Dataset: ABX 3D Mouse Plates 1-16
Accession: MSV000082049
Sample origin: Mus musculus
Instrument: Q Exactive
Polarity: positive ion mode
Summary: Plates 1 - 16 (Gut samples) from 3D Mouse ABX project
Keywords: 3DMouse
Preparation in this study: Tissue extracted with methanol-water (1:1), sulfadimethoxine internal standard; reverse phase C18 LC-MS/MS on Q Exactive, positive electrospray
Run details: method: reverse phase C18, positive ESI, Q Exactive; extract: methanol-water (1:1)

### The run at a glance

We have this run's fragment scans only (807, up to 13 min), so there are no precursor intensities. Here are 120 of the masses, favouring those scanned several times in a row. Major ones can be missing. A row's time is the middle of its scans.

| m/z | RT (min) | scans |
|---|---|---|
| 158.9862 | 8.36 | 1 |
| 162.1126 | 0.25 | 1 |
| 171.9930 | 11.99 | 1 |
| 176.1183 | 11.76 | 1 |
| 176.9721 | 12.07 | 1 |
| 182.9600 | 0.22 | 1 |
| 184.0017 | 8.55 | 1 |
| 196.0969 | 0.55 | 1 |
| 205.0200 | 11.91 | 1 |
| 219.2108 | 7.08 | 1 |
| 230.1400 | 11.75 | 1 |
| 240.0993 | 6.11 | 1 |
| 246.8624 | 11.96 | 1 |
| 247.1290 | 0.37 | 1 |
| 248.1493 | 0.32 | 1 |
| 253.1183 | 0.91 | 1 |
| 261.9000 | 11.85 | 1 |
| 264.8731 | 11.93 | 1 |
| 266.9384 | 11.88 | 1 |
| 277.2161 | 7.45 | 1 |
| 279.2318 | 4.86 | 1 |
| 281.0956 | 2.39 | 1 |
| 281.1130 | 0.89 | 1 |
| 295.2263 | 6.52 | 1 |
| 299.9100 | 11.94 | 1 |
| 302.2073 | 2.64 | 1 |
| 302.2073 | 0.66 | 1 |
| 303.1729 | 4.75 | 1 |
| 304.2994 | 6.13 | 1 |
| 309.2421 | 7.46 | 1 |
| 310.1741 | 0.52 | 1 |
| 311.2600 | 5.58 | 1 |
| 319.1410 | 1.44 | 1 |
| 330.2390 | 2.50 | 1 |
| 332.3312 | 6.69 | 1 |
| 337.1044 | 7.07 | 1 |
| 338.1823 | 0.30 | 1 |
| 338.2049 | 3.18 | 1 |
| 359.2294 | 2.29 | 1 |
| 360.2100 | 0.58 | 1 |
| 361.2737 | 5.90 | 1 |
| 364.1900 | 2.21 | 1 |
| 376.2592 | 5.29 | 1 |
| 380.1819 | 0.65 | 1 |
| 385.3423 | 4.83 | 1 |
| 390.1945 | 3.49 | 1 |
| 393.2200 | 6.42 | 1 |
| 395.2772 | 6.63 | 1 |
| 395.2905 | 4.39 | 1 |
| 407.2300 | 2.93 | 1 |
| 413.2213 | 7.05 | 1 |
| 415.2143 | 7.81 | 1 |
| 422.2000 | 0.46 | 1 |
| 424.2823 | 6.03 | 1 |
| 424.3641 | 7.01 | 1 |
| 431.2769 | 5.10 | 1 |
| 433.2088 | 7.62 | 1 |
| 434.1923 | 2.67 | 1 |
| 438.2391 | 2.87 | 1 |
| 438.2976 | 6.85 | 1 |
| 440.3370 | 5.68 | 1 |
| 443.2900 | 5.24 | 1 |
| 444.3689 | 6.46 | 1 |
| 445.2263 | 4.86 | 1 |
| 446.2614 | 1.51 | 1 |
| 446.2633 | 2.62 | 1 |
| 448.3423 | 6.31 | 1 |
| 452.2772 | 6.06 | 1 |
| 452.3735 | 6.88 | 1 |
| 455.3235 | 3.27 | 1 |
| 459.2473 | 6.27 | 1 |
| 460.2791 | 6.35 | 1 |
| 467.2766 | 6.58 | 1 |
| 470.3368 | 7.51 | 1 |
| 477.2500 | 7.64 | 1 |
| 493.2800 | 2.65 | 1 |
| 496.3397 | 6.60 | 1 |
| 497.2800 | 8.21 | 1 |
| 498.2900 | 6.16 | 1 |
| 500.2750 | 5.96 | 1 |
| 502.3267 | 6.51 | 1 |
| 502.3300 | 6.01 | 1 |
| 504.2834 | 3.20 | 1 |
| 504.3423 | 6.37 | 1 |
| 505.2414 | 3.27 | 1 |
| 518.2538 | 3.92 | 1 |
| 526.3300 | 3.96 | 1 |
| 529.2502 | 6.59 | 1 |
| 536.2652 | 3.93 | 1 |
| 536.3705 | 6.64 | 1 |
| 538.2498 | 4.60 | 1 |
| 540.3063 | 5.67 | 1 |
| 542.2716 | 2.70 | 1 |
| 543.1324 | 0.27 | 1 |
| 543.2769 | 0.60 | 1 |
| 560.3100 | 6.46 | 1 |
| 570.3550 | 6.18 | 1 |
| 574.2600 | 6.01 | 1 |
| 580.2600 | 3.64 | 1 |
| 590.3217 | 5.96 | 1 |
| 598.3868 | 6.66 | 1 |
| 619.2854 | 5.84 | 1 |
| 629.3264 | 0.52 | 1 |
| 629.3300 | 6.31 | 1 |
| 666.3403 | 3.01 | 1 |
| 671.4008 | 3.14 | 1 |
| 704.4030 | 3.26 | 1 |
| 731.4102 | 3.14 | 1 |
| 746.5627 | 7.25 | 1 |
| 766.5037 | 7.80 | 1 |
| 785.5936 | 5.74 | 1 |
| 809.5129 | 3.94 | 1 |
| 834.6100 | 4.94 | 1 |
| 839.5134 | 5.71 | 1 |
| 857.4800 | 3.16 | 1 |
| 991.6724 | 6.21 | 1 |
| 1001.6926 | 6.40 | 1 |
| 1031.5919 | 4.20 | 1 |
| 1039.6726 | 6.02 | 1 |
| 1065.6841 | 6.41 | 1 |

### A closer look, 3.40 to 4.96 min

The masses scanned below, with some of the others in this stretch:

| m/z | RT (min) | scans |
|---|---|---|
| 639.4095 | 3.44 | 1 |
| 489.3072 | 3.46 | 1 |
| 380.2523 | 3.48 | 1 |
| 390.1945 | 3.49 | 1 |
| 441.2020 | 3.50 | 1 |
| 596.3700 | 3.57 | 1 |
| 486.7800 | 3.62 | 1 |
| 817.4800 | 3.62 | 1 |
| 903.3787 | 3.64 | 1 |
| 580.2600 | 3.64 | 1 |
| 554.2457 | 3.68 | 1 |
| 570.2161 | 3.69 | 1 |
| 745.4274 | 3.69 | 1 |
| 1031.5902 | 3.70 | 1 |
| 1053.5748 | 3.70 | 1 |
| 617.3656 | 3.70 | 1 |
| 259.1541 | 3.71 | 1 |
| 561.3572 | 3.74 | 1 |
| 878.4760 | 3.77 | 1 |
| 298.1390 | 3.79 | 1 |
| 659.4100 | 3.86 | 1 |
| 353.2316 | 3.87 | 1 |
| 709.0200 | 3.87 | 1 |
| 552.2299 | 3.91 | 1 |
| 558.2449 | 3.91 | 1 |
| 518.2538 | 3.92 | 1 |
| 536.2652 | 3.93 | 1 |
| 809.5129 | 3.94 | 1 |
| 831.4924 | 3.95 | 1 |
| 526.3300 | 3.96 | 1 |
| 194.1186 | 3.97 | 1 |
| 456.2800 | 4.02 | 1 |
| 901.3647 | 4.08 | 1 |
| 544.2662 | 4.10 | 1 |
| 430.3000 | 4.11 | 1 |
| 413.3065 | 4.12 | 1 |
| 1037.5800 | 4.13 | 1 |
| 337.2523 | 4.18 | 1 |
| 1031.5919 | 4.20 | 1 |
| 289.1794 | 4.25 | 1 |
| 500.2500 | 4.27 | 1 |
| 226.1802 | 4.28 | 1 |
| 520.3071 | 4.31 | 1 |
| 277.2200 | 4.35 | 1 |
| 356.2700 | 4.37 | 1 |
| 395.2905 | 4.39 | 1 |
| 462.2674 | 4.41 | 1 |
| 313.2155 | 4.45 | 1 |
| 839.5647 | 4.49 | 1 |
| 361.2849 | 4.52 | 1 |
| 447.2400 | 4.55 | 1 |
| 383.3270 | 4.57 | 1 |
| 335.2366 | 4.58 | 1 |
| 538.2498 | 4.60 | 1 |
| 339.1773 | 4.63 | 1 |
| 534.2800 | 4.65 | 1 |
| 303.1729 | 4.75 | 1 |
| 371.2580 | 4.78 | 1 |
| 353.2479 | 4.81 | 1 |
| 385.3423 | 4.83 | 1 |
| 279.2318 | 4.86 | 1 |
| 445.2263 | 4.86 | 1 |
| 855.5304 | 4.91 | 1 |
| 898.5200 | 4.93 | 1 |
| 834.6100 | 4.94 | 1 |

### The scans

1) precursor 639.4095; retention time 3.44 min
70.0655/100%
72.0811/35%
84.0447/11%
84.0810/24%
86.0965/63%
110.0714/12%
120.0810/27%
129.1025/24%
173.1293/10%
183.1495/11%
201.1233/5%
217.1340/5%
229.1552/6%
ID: Likely formula C31H54N6O8 ([M+H]+, ion C31H55N6O8+). (p = 0.88). Class: Polypeptides.
Assigned peaks:
- 229.1552 C11H21N2O3+
- 217.1340 C13H17N2O+
- 201.1233 C9H17N2O3+
- 183.1495 C10H19N2O+
- 173.1293 C8H17N2O2+
- 129.1025 C6H13N2O+
- 120.0810 C8H10N+
- 110.0714 C5H8N3+
- 86.0965 C5H12N+
- 84.0810 C5H10N+
- 84.0447 C4H6NO+
- 72.0811 C4H10N+
- 70.0655 C4H8N+

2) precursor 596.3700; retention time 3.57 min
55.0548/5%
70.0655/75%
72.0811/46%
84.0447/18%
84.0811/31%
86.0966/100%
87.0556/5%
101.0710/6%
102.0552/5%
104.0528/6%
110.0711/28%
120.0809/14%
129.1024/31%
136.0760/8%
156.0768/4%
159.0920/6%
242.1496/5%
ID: Tentative composition C32H55NO7P+. This spectrum alone may not be enough to confirm it. (p = 0.63).
Assigned peaks:
- 136.0760 C8H10NO+
- 120.0809 C8H10N+
- 102.0552 C4H8NO2+
- 86.0966 C5H12N+
- 84.0811 C5H10N+
- 84.0447 C4H6NO+
- 72.0811 C4H10N+
- 70.0655 C4H8N+
- 55.0548 C4H7+

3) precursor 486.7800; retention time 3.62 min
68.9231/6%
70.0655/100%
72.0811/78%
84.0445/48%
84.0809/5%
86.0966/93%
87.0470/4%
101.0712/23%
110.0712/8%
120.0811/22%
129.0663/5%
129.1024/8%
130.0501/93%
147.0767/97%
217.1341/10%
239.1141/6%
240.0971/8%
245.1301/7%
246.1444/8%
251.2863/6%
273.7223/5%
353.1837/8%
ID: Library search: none. Formula: undetermined. Small ions: 147.0767 C5H11N2O3+, 130.0501 C5H8NO3+, 129.1024 C6H13N2O+, 129.0663 C5H9N2O2+, 120.0811 C8H10N+, 110.0712 C5H8N3+, 101.0712 C4H9N2O+, 86.0966 C5H12N+, 84.0445 C4H6NO+, 72.0811 C4H10N+, 70.0655 C4H8N+. Possible markers: 120.0811 (phenylalanine immonium), 86.0966 (leucine or isoleucine immonium), 84.0445 (glutamate or glutamine fragment).

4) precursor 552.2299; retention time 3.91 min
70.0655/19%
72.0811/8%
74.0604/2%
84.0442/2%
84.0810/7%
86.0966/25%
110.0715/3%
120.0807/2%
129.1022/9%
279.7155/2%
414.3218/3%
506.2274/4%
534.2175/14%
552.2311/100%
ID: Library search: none. Formula: undetermined. Small ions: 129.1022 C6H13N2O+, 120.0807 C8H10N+, 110.0715 C5H8N3+, 86.0966 C5H12N+, 84.0810 C5H10N+, 84.0442 C4H6NO+, 74.0604 C3H8NO+, 72.0811 C4H10N+, 70.0655 C4H8N+. Possible markers: 86.0966 (leucine or isoleucine immonium), 84.0810 (lysine or pipecolate immonium), 70.0655 (proline immonium).

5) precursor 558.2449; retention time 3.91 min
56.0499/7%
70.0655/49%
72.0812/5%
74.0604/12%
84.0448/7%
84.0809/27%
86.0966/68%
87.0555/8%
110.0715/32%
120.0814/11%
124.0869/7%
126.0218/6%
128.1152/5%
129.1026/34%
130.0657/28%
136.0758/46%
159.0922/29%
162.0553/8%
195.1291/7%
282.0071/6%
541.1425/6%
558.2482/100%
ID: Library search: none. Formula candidates: C28H36N3O9+, score 0.22. Small ions: 159.0922 C10H11N2+, 136.0758 C8H10NO+, 130.0657 C9H8N+, 129.1026 C6H13N2O+, 124.0869 C6H10N3+, 120.0814 C8H10N+, 110.0715 C5H8N3+, 87.0555 C3H7N2O+, 86.0966 C5H12N+, 84.0809 C5H10N+, 84.0448 C4H6NO+, 74.0604 C3H8NO+, 72.0812 C4H10N+, 70.0655 C4H8N+, 56.0499 C3H6N+. Possible markers: 159.0922 (tryptophan immonium), 136.0758 (tyrosine immonium), 130.0657 (indole methylene).

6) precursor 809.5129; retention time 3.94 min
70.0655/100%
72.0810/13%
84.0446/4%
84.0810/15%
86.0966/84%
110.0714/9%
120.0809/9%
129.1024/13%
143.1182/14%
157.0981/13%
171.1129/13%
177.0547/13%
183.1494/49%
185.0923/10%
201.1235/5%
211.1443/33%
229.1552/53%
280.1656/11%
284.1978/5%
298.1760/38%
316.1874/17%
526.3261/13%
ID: Tentatively CCC(C)C(NC(=O)C(N)CO)C(=O)NC(C(=O)N1CCCC1C(=O)NCC(=O)NC(CC(C)C)C(=O)N1CCCC1C(=O)NC(CC(C)C)C(=O)O)C(C)CC or a related isomer (C39H68N8O10, [M+H]+). (p = 0.51).
Assigned peaks:
- 298.1760 C14H24N3O4+
- 284.1978 C14H26N3O3+
- 280.1656 C14H22N3O3+
- 229.1552 C11H21N2O3+
- 211.1443 C11H19N2O2+
- 201.1235 C9H17N2O3+
- 185.0923 C8H13N2O3+
- 183.1494 C10H19N2O+
- 177.0547 C10H9O3+
- 171.1129 C8H15N2O2+
- 157.0981 C7H13N2O2+
- 143.1182 C7H15N2O+
- 129.1024 C6H13N2O+
- 120.0809 C8H10N+
- 110.0714 C5H8N3+
- 86.0966 C5H12N+
- 84.0810 C5H10N+
- 84.0446 C4H6NO+
- 72.0810 C4H10N+
- 70.0655 C4H8N+

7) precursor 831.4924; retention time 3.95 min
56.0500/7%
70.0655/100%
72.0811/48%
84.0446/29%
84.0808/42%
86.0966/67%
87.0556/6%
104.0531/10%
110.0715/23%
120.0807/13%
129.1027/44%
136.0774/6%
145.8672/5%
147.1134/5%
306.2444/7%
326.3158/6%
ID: Elutes with scan 6, and together they fit one molecule, C39H68N8O10, as [M+H]+ there and [M+Na]+ here. That would make the ion C39H68N8NaO10+.
Assigned peaks:
- 147.1134 C6H15N2O2+
- 129.1027 C6H13N2O+
- 120.0807 C8H10N+
- 110.0715 C5H8N3+
- 87.0556 C3H7N2O+
- 86.0966 C5H12N+
- 84.0808 C5H10N+
- 84.0446 C4H6NO+
- 72.0811 C4H10N+
- 70.0655 C4H8N+
- 56.0500 C3H6N+

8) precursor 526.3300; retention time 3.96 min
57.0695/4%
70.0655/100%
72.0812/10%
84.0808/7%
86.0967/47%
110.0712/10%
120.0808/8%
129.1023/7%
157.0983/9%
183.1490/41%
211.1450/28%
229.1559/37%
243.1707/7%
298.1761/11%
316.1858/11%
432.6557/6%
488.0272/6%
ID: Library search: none. Formula: undetermined. Small ions: 129.1023 C6H13N2O+, 120.0808 C8H10N+, 110.0712 C5H8N3+, 86.0967 C5H12N+, 84.0808 C5H10N+, 72.0812 C4H10N+, 70.0655 C4H8N+. Possible markers: 86.0967 (leucine or isoleucine immonium), 70.0655 (proline immonium).

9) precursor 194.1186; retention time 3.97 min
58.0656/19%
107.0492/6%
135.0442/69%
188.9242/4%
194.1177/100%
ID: Tentatively (4-carboxyphenyl)methyl-trimethylazanium, C[N+](C)(C)Cc1ccc(C(=O)O)cc1 (C11H16NO2, [M]+). (p = 0.58).
Assigned peaks:
- 194.1177 C11H16NO2+ (precursor)
- 135.0442 C8H7O2+ (C3H9N lost)
- 107.0492 C7H7O+ (C4H9NO lost)
- 58.0656 C3H8N+
Structure candidates for C11H16NO2 [M]+, most likely first:
- 0.58 (4-carboxyphenyl)methyl-trimethylazanium, C[N+](C)(C)Cc1ccc(C(=O)O)cc1
- 0.06 (3-carboxyphenyl)methyl-trimethylazanium, C[N+](C)(C)Cc1cccc(C(=O)O)c1
- 0.36 none of these

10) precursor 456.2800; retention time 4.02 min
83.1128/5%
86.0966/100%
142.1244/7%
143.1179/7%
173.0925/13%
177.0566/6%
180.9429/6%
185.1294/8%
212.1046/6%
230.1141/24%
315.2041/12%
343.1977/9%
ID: Likely formula C21H37N5O6 ([M+H]+, ion C21H38N5O6+). (p = 0.97). Class: Carboxylic acids and derivatives.
Assigned peaks:
- 343.1977 C15H27N4O5+
- 230.1141 C9H16N3O4+
- 185.1294 C9H17N2O2+
- 173.0925 C7H13N2O3+
- 143.1179 C7H15N2O+
- 86.0966 C5H12N+

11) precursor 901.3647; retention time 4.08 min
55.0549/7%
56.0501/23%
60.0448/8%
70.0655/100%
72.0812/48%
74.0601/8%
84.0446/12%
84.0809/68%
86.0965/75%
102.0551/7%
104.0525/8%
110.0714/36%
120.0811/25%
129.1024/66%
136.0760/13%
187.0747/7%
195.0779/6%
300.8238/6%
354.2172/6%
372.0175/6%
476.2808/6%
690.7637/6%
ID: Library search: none. Formula: undetermined. Small ions: 136.0760 C8H10NO+, 129.1024 C6H13N2O+, 120.0811 C8H10N+, 110.0714 C5H8N3+, 102.0551 C4H8NO2+, 86.0965 C5H12N+, 84.0809 C5H10N+, 84.0446 C4H6NO+, 74.0601 C3H8NO+, 72.0812 C4H10N+, 70.0655 C4H8N+, 60.0448 C2H6NO+, 56.0501 C3H6N+, 55.0549 C4H7+. Possible markers: 120.0811 (phenylalanine immonium), 110.0714 (histidine immonium), 86.0965 (leucine or isoleucine immonium).

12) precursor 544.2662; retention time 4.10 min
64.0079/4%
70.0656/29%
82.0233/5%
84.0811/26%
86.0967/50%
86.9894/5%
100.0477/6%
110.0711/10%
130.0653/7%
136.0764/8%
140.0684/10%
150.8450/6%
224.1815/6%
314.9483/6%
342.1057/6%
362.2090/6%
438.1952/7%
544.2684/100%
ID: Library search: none. Formula: undetermined. Small ions: 136.0764 C8H10NO+, 130.0653 C9H8N+, 110.0711 C5H8N3+, 86.0967 C5H12N+, 84.0811 C5H10N+, 70.0656 C4H8N+. Possible markers: 136.0764 (tyrosine immonium), 110.0711 (histidine immonium), 86.0967 (leucine or isoleucine immonium).

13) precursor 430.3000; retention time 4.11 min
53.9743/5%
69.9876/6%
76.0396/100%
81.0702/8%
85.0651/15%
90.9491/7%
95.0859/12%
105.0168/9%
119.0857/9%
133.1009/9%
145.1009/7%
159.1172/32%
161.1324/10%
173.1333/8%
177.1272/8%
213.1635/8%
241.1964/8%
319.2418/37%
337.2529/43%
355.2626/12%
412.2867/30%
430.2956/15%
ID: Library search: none. Formula: undetermined. Small ions: 173.1333 C13H17+, 161.1324 C12H17+, 159.1172 C12H15+, 145.1009 C11H13+, 133.1009 C10H13+, 119.0857 C9H11+, 95.0859 C7H11+, 85.0651 C5H9O+, 81.0702 C6H9+, 76.0396 C2H6NO2+.

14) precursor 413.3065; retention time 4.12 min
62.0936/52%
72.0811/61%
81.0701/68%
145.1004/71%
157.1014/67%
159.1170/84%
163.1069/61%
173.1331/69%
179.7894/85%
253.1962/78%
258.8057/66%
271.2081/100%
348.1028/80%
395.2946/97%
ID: The ion is C27H41O3+. A better scan would help confirm this. (p = 0.95).
Assigned peaks:
- 395.2946 C27H39O2+ (H2O lost)
- 253.1962 C19H25+
- 173.1331 C13H17+
- 159.1170 C12H15+
- 157.1014 C12H13+
- 145.1004 C11H13+
- 81.0701 C6H9+
Structure candidates for C27H40O3 [M+H]+, most likely first:
- 0.38 Calcipotriol, C=C1C(=CC=C2CCCC3(C)C2CCC3C(C)C=CC(O)C2CC2)CC(O)CC1O
- 0.62 none of these

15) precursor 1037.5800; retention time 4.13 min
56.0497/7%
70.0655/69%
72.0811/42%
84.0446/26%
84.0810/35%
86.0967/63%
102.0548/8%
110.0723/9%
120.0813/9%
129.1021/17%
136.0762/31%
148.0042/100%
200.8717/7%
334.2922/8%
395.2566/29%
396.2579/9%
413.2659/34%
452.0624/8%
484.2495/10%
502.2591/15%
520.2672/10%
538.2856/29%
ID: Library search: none. Formula: undetermined. Small ions: 136.0762 C8H10NO+, 129.1021 C6H13N2O+, 120.0813 C8H10N+, 102.0548 C4H8NO2+, 86.0967 C5H12N+, 84.0810 C5H10N+, 84.0446 C4H6NO+, 72.0811 C4H10N+, 70.0655 C4H8N+, 56.0497 C3H6N+. Possible markers: 136.0762 (tyrosine immonium), 86.0967 (leucine or isoleucine immonium), 84.0810 (lysine or pipecolate immonium).

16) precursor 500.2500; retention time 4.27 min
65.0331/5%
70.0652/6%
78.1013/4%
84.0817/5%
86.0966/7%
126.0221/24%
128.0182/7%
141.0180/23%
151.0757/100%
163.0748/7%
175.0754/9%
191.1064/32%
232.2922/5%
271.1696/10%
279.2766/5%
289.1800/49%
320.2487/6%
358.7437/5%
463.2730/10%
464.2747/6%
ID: Likely formula C24H34O10 ([M+NH4]+, ion C24H38NO10+). (p = 0.84).
Assigned peaks:
- 289.1800 C18H25O3+
- 271.1696 C18H23O2+
- 191.1064 C12H15O2+
- 175.0754 C11H11O2+
- 163.0748 C10H11O2+
- 151.0757 C9H11O2+
- 141.0180 C6H5O4+

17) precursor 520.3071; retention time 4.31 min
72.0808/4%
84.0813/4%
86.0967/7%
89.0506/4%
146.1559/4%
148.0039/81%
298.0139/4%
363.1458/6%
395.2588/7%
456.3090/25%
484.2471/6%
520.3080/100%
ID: Likely formula C27H47NO5S ([M+Na]+, ion C27H47NNaO5S+). (p = 0.79).
Assigned peaks:
- 520.3080 C27H47NNaO5S+ (precursor)
- 456.3090 C26H43NNaO4+ (CH4OS lost)
- 395.2588 C21H40NaO3S+
- 86.0967 C5H12N+
- 84.0813 C5H10N+
- 72.0808 C4H10N+
Structure candidates for C27H47NO5S [M+Na]+, most likely first:
- 0.08 CC1CCC2(C)C(C1)CC(O)C1C2CCC2(C)C(C(C)CCC(=O)NCCS(=O)(=O)O)CCC12
- 0.07 CC(CCC(=O)NCCS(=O)(=O)O)C1CCC2C1(C)CCC1C3(C)CCCCC3CC(O)C12C
- 0.07 COC1CCC2(C)C(CCC3C2CCC2(C)C(C(C)CCC(=O)NCCS(=O)(=O)O)CCC32)C1 (in silico)
- 0.04 CC(CCCC(=O)NCCS(=O)(=O)O)C1CCC2C3CCC4CC(O)CCC4(C)C3CCC12C (in silico)
- 0.04 CC(CC(C)C1CCC2C3CCC4CC(O)CCC4(C)C3CCC12C)C(=O)NCCS(=O)(=O)O
- 0.70 none of these

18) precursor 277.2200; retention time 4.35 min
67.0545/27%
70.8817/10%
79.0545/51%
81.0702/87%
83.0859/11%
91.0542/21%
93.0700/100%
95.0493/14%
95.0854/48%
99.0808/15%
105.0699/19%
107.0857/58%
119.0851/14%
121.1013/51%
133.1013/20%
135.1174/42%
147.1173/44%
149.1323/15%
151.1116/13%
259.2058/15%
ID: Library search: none. Formula candidates: C15H33O2S+, score 0.23. Small ions: 67.0545 C5H7+.

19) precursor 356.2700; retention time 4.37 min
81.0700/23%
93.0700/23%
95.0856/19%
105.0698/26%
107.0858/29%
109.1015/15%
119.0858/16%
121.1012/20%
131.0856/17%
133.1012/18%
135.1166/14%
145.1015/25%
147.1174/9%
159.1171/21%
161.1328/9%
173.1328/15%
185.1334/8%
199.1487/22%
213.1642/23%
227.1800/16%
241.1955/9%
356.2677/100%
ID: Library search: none. Formula candidates: C22H34N3O+, score 0.63. The first would be C22H33N3O as [M+H]+. If C22H34N3O+: fragment formulas: 241.1955 C18H25+, 227.1800 C17H23+, 213.1642 C16H21+, 199.1487 C15H19+, 185.1334 C14H17+, 173.1328 C13H17+, 161.1328 C12H17+, 159.1171 C12H15+, 147.1174 C11H15+, 145.1015 C11H13+, 135.1166 C10H15+, 133.1012 C10H13+, 131.0856 C10H11+, 121.1012 C9H13+, 119.0858 C9H11+, 109.1015 C8H13+, 107.0858 C8H11+, 105.0698 C8H9+, 95.0856 C7H11+, 93.0700 C7H9+, 81.0700 C6H9+.

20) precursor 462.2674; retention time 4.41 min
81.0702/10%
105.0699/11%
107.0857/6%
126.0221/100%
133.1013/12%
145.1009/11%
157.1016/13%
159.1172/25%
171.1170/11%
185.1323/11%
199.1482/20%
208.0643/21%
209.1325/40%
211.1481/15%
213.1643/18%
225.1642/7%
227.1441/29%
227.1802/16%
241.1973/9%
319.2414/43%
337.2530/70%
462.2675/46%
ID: Tentative composition C26H40NO4S+. (p = 0.64).
Assigned peaks:
- 462.2675 C26H40NO4S+ (precursor)
- 337.2530 C24H33O+
- 319.2414 C24H31+
- 227.1802 C17H23+
- 227.1441 C16H19O+
- 225.1642 C17H21+
- 213.1643 C16H21+
- 211.1481 C16H19+
- 209.1325 C16H17+
- 208.0643 C7H14NO4S+
- 199.1482 C15H19+
- 185.1323 C14H17+
- 171.1170 C13H15+
- 159.1172 C12H15+
- 157.1016 C12H13+
- 145.1009 C11H13+
- 133.1013 C10H13+
- 126.0221 C2H8NO3S+
- 107.0857 C8H11+
- 105.0699 C8H9+
- 81.0702 C6H9+

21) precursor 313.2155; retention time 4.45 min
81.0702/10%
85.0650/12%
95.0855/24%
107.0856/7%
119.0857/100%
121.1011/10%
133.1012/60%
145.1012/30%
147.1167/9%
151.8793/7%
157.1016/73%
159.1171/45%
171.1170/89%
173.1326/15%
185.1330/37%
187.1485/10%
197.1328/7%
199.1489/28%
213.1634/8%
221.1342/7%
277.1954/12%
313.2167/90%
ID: Tentative composition C21H29O2+. (p = 0.81).
Assigned peaks:
- 313.2167 C21H29O2+ (precursor)
- 277.1954 C21H25+ (2 H2O lost)
- 213.1634 C16H21+
- 199.1489 C15H19+
- 197.1328 C15H17+
- 187.1485 C14H19+
- 185.1330 C14H17+
- 173.1326 C13H17+
- 171.1170 C13H15+
- 159.1171 C12H15+
- 157.1016 C12H13+
- 147.1167 C11H15+
- 145.1012 C11H13+
- 133.1012 C10H13+
- 121.1011 C9H13+
- 119.0857 C9H11+
- 107.0856 C8H11+
- 95.0855 C7H11+
- 85.0650 C5H9O+
- 81.0702 C6H9+

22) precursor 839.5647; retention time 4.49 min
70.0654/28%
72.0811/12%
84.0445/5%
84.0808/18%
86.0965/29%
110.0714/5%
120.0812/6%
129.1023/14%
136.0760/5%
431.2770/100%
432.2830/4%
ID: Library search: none. Formula: undetermined. Small ions: 129.1023 C6H13N2O+, 120.0812 C8H10N+, 86.0965 C5H12N+, 84.0808 C5H10N+, 84.0445 C4H6NO+, 72.0811 C4H10N+, 70.0654 C4H8N+. Possible markers: 86.0965 (leucine or isoleucine immonium), 84.0808 (lysine or pipecolate immonium), 70.0654 (proline immonium).

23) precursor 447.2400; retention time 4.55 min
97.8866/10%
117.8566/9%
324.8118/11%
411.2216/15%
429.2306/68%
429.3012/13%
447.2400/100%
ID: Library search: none. Formula candidates: C25H36ClN2O3+, score 0.14. Neutral losses: H2O to 429.2306.

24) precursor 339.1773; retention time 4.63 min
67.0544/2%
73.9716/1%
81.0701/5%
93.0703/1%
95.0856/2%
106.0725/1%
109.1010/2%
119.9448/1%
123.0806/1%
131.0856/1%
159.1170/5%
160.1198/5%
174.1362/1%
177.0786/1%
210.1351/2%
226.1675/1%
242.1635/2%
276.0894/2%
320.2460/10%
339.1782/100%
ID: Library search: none. Formula: undetermined. Neutral losses: C5H7NO3 to 210.1351. Small ions: 159.1170 C12H15+, 131.0856 C10H11+, 123.0806 C8H11O+, 109.1010 C8H13+, 95.0856 C7H11+, 93.0703 C7H9+, 81.0701 C6H9+, 67.0544 C5H7+.

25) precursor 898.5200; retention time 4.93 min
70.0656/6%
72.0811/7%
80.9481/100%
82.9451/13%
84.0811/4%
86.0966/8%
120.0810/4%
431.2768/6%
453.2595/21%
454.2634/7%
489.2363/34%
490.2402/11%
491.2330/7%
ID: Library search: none. Formula: undetermined. Small ions: 86.0966 C5H12N+, 72.0811 C4H10N+, 70.0656 C4H8N+.

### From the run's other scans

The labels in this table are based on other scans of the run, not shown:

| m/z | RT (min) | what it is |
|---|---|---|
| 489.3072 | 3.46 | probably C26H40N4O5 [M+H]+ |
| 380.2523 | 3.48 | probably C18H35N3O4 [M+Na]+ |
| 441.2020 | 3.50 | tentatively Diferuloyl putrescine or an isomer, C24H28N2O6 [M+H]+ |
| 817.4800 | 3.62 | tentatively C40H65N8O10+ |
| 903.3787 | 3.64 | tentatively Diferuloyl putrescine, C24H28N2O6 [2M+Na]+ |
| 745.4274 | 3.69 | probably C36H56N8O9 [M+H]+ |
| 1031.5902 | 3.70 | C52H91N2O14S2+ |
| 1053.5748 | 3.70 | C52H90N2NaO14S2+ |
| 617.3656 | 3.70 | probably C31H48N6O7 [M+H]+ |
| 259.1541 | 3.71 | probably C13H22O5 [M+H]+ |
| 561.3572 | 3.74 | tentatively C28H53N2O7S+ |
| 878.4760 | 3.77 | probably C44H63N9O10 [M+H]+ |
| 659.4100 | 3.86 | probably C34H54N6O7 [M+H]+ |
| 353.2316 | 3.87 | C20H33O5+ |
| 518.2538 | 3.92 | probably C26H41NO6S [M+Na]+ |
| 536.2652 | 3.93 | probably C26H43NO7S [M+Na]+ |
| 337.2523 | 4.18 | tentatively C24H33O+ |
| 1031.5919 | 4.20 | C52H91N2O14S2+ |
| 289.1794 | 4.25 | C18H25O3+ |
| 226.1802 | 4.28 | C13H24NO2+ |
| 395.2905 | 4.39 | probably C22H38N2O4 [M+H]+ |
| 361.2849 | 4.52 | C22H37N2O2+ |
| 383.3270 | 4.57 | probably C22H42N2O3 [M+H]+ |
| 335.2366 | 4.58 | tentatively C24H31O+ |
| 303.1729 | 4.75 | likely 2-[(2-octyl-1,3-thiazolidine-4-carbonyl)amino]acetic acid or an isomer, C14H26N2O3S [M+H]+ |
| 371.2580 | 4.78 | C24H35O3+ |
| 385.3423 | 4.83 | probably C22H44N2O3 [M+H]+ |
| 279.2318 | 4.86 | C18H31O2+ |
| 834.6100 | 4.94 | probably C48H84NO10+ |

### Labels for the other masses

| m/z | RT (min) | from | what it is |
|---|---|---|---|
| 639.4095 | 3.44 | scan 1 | probably C31H54N6O8 [M+H]+ |
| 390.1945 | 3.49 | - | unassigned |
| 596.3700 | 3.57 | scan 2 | tentatively C32H55NO7P+ |
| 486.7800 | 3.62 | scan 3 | unassigned |
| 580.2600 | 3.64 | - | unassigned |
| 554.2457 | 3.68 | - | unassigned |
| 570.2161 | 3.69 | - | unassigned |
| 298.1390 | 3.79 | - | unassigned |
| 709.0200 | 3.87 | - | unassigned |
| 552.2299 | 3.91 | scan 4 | unassigned |
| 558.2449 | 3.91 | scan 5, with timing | probably [M+2Na-H]+ of the molecule that gives 536.2652 (C26H43NO7S) |
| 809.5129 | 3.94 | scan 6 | tentatively CCC(C)C(NC(=O)C(N)CO)C(=O)NC(C(=O)N1CCCC1C(=O)NCC(=O)NC(CC(C)C)C(=O)N1CCCC1C(=O)NC(CC(C)C)C(=O)O)C(C)CC or an isomer, C39H68N8O10 [M+H]+ |
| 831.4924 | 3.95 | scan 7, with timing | probably [M+Na]+ of the molecule that gives 809.5129 (C39H68N8O10) |
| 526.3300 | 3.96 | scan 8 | unassigned |
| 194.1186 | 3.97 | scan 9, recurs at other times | tentatively (4-carboxyphenyl)methyl-trimethylazanium, C11H16NO2 [M]+, usually a lab contaminant (perhaps background, or a peak's tail) |
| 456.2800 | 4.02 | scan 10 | probably C21H37N5O6 [M+H]+ |
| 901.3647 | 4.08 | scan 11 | unassigned |
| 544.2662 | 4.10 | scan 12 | unassigned |
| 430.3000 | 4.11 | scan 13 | unassigned |
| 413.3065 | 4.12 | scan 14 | probably C27H41O3+ |
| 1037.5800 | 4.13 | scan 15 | unassigned |
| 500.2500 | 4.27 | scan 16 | probably C24H34O10 [M+NH4]+ |
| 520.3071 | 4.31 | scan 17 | probably C27H47NO5S [M+Na]+ |
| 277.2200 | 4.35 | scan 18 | unassigned |
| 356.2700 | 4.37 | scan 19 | unassigned |
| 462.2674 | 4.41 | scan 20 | tentatively C26H40NO4S+ |
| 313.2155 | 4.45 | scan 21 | tentatively C21H29O2+ |
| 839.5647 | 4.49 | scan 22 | unassigned |
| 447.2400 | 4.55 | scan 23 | unassigned |
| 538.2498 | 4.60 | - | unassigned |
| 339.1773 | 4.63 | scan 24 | unassigned |
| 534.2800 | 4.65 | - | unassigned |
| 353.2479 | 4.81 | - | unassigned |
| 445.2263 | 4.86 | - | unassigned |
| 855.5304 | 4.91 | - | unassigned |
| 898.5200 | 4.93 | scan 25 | unassigned |

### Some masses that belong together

- At 3.93 min, 2 masses probably come from one molecule, C26H43NO7S: 536.2652 [M+Na]+ and 558.2449 [M+2Na-H]+.
- At 3.94 min, 2 masses probably come from one molecule, tentatively CCC(C)C(NC(=O)C(N)CO)C(=O)NC(C(=O)N1CCCC1C(=O)NCC(=O)NC(CC(C)C)C(=O)N1CCCC1C(=O)NC(CC(C)C)C(=O)O)C(C)CC or an isomer (C39H68N8O10): 809.5129 [M+H]+ and 831.4924 [M+Na]+.